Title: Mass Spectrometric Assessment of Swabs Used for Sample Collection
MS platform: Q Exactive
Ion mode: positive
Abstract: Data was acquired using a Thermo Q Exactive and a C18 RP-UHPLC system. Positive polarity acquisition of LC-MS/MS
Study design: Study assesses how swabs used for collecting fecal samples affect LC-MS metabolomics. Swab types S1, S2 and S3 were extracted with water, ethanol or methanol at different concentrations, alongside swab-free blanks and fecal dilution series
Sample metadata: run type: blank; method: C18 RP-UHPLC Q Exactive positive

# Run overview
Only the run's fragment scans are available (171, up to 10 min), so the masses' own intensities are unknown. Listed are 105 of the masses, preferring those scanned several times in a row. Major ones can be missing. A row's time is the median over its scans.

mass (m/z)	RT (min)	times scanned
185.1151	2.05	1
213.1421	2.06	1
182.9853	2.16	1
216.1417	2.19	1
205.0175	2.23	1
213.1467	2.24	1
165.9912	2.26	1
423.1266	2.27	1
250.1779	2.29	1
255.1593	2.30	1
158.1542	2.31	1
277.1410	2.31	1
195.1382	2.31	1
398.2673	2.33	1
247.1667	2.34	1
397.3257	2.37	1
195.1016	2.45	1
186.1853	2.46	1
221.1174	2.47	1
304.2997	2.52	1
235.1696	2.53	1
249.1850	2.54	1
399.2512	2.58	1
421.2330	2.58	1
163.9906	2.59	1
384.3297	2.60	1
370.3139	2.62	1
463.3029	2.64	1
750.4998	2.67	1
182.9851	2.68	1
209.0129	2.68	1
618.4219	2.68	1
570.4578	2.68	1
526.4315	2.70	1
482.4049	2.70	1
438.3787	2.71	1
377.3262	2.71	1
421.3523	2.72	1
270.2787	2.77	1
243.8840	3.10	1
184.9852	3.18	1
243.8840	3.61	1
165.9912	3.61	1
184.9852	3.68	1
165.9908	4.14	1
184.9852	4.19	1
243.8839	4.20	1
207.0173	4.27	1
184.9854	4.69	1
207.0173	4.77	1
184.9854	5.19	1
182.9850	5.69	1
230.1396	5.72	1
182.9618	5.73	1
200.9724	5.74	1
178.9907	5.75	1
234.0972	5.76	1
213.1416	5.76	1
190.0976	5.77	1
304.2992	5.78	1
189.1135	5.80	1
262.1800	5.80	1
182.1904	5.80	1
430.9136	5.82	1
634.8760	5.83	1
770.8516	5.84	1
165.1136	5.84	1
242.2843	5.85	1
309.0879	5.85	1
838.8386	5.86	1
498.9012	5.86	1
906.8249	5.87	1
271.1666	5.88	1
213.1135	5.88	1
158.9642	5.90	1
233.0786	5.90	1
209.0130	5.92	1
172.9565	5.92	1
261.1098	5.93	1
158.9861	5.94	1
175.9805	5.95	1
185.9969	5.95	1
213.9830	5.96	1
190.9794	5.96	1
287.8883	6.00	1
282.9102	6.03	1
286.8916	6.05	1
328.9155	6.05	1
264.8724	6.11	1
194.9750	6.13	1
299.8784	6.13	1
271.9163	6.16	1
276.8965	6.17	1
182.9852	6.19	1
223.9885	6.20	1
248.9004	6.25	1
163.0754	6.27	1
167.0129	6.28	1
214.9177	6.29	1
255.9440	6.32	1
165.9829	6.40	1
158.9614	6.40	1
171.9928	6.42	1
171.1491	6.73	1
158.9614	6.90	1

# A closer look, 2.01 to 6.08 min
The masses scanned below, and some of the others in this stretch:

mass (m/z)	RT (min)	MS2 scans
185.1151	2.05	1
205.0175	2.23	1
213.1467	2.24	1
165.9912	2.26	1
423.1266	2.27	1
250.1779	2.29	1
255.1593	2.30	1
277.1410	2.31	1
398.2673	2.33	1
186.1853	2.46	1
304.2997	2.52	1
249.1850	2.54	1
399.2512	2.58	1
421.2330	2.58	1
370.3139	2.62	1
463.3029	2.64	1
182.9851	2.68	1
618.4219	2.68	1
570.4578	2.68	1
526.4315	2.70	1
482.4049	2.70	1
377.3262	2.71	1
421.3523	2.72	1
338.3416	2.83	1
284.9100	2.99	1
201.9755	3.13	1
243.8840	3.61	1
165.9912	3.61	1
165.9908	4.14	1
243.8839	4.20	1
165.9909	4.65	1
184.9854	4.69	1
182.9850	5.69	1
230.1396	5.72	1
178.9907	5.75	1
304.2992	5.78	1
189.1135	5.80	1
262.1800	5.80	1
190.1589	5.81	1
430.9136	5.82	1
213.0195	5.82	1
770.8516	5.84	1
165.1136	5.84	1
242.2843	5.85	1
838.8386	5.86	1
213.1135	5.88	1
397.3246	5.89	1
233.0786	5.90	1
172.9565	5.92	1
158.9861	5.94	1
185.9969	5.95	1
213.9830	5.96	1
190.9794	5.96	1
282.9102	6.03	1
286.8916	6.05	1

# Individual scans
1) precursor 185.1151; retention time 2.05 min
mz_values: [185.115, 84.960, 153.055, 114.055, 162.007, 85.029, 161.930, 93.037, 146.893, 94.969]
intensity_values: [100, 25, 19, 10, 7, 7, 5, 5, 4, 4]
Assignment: No confident match or formula.

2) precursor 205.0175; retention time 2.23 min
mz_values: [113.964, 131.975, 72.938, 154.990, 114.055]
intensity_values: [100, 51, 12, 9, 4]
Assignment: Reads as inorganic or metal-containing ion. Estimated probability 0.80.

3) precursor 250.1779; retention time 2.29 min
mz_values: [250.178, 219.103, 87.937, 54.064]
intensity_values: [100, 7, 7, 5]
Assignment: Composition C13H25NNaO2+; not identified further. Another ion of the same compound would help confirm this.

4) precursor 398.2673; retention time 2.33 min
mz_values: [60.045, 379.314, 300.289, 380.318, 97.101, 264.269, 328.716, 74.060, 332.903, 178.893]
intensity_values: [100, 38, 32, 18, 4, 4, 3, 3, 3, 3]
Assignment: Likely the lipid SPBP 18:0;O3 (C18H40NO6P, [M+H]+). Estimated probability 0.81.
Assigned peaks: 60.045 C2H6NO+ | 97.101 C7H13+ | 300.289 C18H38NO2+ loss of H3PO4

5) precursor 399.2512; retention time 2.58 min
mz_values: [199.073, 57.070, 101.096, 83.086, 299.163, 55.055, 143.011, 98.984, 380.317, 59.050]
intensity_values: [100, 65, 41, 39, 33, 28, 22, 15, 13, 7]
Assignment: [M+H]+ of C18H39O7P: Tri(butoxyethyl)phosphate, CCCCOCCOP(=O)(OCCOCCCC)OCCOCCCC, or an isomer much like it. Estimated probability 0.95.
Ranked candidates for C18H39O7P [M+H]+: 48% Tri(butoxyethyl)phosphate, CCCCOCCOP(=O)(OCCOCCCC)OCCOCCCC | 52% none of these
Assigned peaks: 55.055 C4H7+ | 57.070 C4H9+ | 59.050 C3H7O+ | 83.086 C6H11+ | 98.984 H4O4P+ | 101.096 C6H13O+ | 143.011 C2H8O5P+ | 199.073 C6H16O5P+ | 299.163 C12H28O6P+ loss of C6H12O

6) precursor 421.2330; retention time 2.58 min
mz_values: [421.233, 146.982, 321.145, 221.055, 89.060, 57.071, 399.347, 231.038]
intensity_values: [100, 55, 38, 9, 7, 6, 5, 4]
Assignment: Elutes with scan 5, and together they fit one molecule, C18H39O7P, as [M+H]+ there and [M+Na]+ here. [M+Na]+ of C18H39O7P, probably Tri(butoxyethyl)phosphate, CCCCOCCOP(=O)(OCCOCCCC)OCCOCCCC. Estimated probability 0.87.
Ranked candidates for C18H39O7P [M+Na]+: 87% Tri(butoxyethyl)phosphate, CCCCOCCOP(=O)(OCCOCCCC)OCCOCCCC | 13% none of these
Assigned peaks: 57.071 C4H9+ | 89.060 C4H9O2+ | 146.982 C2H5NaO4P+ | 221.055 C6H15NaO5P+ | 321.145 C12H27NaO6P+ loss of C6H12O | 421.233 C18H39NaO7P+ (precursor)

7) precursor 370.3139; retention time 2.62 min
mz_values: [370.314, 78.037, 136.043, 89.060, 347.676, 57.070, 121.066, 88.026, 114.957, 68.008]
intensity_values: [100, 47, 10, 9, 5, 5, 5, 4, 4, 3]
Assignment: Tentative formulas, best first: C22H44NOS+ 0.17.

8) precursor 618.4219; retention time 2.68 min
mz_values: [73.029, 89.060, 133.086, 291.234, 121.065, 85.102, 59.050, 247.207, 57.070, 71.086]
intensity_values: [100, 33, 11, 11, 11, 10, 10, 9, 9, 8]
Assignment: Tentative composition C32H60NO10+. Estimated probability 0.63.
Ranked candidates for C32H56O10 [M+NH4]+: 10% CCCCCCCCCc1ccc(OCCOCCOCCOCCOCCOCCOCCOCCOC=O)cc1 (in silico) | 4% CCCCCCCCCc1ccc(OCCOCCOCCOCCOCCOCCOCCOCCC(=O)O)cc1 | 86% none of these
Assigned peaks: 57.070 C4H9+ | 59.050 C3H7O+ | 71.086 C5H11+ | 73.029 C3H5O2+ | 85.102 C6H13+ | 89.060 C4H9O2+ | 121.065 C8H9O+ | 133.086 C6H13O3+ | 291.234 C19H31O2+

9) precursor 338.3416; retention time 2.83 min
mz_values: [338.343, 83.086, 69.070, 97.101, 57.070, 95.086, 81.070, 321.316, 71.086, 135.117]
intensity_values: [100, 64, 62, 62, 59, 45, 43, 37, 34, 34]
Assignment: C22H44NO+; most likely C22H43NO as [M+H]+. No structure assigned. Estimated probability 0.93. Class: Fatty Acyls.
Assigned peaks: 57.070 C4H9+ | 69.070 C5H9+ | 71.086 C5H11+ | 81.070 C6H9+ | 83.086 C6H11+ | 95.086 C7H11+ | 97.101 C7H13+ | 135.117 C10H15+ | 321.316 C22H41O+ loss of NH3 | 338.343 C22H44NO+ (precursor)

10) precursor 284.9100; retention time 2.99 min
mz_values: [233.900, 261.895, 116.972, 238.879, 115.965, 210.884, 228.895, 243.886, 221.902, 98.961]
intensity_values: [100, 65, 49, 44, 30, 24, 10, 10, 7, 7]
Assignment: Reads as inorganic or metal-containing ion. Estimated probability 0.80.

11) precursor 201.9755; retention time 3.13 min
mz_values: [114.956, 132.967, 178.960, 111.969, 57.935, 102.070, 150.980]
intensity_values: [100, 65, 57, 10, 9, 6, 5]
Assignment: Reads as inorganic or metal-containing ion. Estimated probability 0.80.

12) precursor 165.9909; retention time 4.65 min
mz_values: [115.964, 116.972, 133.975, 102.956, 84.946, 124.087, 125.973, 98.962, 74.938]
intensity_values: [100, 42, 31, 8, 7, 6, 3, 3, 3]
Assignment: Reads as inorganic or metal-containing ion. Estimated probability 0.80.

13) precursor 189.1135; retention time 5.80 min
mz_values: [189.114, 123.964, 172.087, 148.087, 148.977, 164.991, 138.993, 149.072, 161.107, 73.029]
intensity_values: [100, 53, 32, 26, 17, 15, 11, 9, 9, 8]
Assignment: Composition C10H13N4+; not identified further. A better scan would help confirm this.

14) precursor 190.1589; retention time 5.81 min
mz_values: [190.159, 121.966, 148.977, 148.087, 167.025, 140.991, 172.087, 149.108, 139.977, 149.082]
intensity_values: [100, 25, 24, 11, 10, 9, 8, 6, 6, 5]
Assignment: No annotation.

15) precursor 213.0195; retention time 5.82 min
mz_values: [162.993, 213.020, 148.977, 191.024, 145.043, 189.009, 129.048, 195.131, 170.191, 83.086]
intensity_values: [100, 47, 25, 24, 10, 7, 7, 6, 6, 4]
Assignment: Probably not a sample metabolite as such: iron adduct ion, FeC6H11N3O2+. A better scan would help confirm this. Estimated probability 0.87.

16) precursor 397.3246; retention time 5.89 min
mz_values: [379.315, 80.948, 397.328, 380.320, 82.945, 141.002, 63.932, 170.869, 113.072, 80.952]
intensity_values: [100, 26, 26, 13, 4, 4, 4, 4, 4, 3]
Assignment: Tentative formulas, best first: C23H45N2OS+ 0.13. Neutral losses: H2O to 379.315.

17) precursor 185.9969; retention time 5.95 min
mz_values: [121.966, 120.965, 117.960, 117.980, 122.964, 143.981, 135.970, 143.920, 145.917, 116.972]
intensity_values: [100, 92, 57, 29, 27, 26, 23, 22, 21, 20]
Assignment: Reads as inorganic or metal-containing ion. Estimated probability 0.80.

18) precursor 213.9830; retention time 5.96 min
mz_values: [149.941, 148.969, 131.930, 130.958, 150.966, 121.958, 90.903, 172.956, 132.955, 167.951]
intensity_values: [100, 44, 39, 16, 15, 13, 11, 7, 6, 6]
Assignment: Reads as inorganic or metal-containing ion. Estimated probability 0.80.

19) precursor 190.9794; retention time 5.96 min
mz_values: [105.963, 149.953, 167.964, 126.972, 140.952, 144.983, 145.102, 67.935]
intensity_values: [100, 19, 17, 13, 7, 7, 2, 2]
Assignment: Reads as inorganic or metal-containing ion. Estimated probability 0.80.

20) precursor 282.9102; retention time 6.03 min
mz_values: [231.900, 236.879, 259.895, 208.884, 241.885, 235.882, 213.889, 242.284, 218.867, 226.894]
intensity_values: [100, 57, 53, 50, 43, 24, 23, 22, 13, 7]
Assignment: Reads as inorganic or metal-containing ion. Estimated probability 0.80.

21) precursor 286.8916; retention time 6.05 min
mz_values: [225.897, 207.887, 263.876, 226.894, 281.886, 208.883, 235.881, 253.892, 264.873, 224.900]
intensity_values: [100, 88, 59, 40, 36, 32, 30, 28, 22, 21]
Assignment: Reads as inorganic or metal-containing ion. Estimated probability 0.80.

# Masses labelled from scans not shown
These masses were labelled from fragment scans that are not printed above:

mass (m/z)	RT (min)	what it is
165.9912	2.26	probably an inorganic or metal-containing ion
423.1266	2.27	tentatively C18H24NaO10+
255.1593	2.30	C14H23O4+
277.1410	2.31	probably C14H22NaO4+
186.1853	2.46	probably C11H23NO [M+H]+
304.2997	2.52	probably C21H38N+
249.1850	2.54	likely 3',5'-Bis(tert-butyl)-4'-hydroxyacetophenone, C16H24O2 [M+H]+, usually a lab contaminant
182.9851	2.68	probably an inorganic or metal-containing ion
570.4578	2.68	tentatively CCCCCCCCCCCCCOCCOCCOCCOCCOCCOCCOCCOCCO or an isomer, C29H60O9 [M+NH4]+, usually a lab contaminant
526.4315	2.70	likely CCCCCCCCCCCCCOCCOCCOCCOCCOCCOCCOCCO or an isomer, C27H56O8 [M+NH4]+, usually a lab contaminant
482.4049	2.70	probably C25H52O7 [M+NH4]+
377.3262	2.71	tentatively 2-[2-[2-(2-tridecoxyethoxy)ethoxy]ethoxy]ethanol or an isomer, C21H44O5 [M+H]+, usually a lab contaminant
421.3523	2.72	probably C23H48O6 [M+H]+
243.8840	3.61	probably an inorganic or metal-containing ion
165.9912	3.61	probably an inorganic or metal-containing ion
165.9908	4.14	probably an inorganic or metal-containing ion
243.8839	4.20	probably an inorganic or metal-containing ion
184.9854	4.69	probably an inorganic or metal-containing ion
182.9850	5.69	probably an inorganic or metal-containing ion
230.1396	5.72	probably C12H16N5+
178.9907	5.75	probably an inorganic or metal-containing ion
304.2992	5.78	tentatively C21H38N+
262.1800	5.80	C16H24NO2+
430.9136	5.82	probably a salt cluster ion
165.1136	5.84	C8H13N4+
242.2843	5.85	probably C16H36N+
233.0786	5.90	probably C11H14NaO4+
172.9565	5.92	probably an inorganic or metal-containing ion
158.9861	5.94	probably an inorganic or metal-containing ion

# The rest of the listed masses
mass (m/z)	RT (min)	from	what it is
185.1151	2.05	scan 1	no label
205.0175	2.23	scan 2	probably an inorganic or metal-containing ion
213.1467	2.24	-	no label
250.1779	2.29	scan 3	probably C13H25NNaO2+
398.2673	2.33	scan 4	likely SPBP 18:0;O3, C18H40NO6P [M+H]+
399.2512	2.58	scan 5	Tri(butoxyethyl)phosphate or an isomer, C18H39O7P [M+H]+, usually a lab contaminant
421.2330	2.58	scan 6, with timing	probably [M+Na]+ of the molecule that gives 399.2512 (Tri(butoxyethyl)phosphate or an isomer), usually a lab contaminant
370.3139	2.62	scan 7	no label
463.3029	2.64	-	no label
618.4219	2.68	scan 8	tentatively C32H60NO10+
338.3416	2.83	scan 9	probably C22H43NO [M+H]+
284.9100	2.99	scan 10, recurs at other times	probably an inorganic or metal-containing ion (perhaps background, or a peak's tail)
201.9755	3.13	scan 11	probably an inorganic or metal-containing ion
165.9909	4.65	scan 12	probably an inorganic or metal-containing ion
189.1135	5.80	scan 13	probably C10H13N4+
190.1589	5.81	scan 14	no label
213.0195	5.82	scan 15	probably an iron adduct ion
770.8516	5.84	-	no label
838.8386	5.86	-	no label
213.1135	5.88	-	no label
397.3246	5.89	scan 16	no label
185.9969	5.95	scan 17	probably an inorganic or metal-containing ion
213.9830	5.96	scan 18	probably an inorganic or metal-containing ion
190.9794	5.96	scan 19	probably an inorganic or metal-containing ion
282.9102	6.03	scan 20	probably an inorganic or metal-containing ion
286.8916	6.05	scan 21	probably an inorganic or metal-containing ion

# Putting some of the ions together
- At 2.58 min, 2 masses probably come from one molecule, Tri(butoxyethyl)phosphate or an isomer (C18H39O7P), usually a lab contaminant: 399.2512 [M+H]+ and 421.2330 [M+Na]+.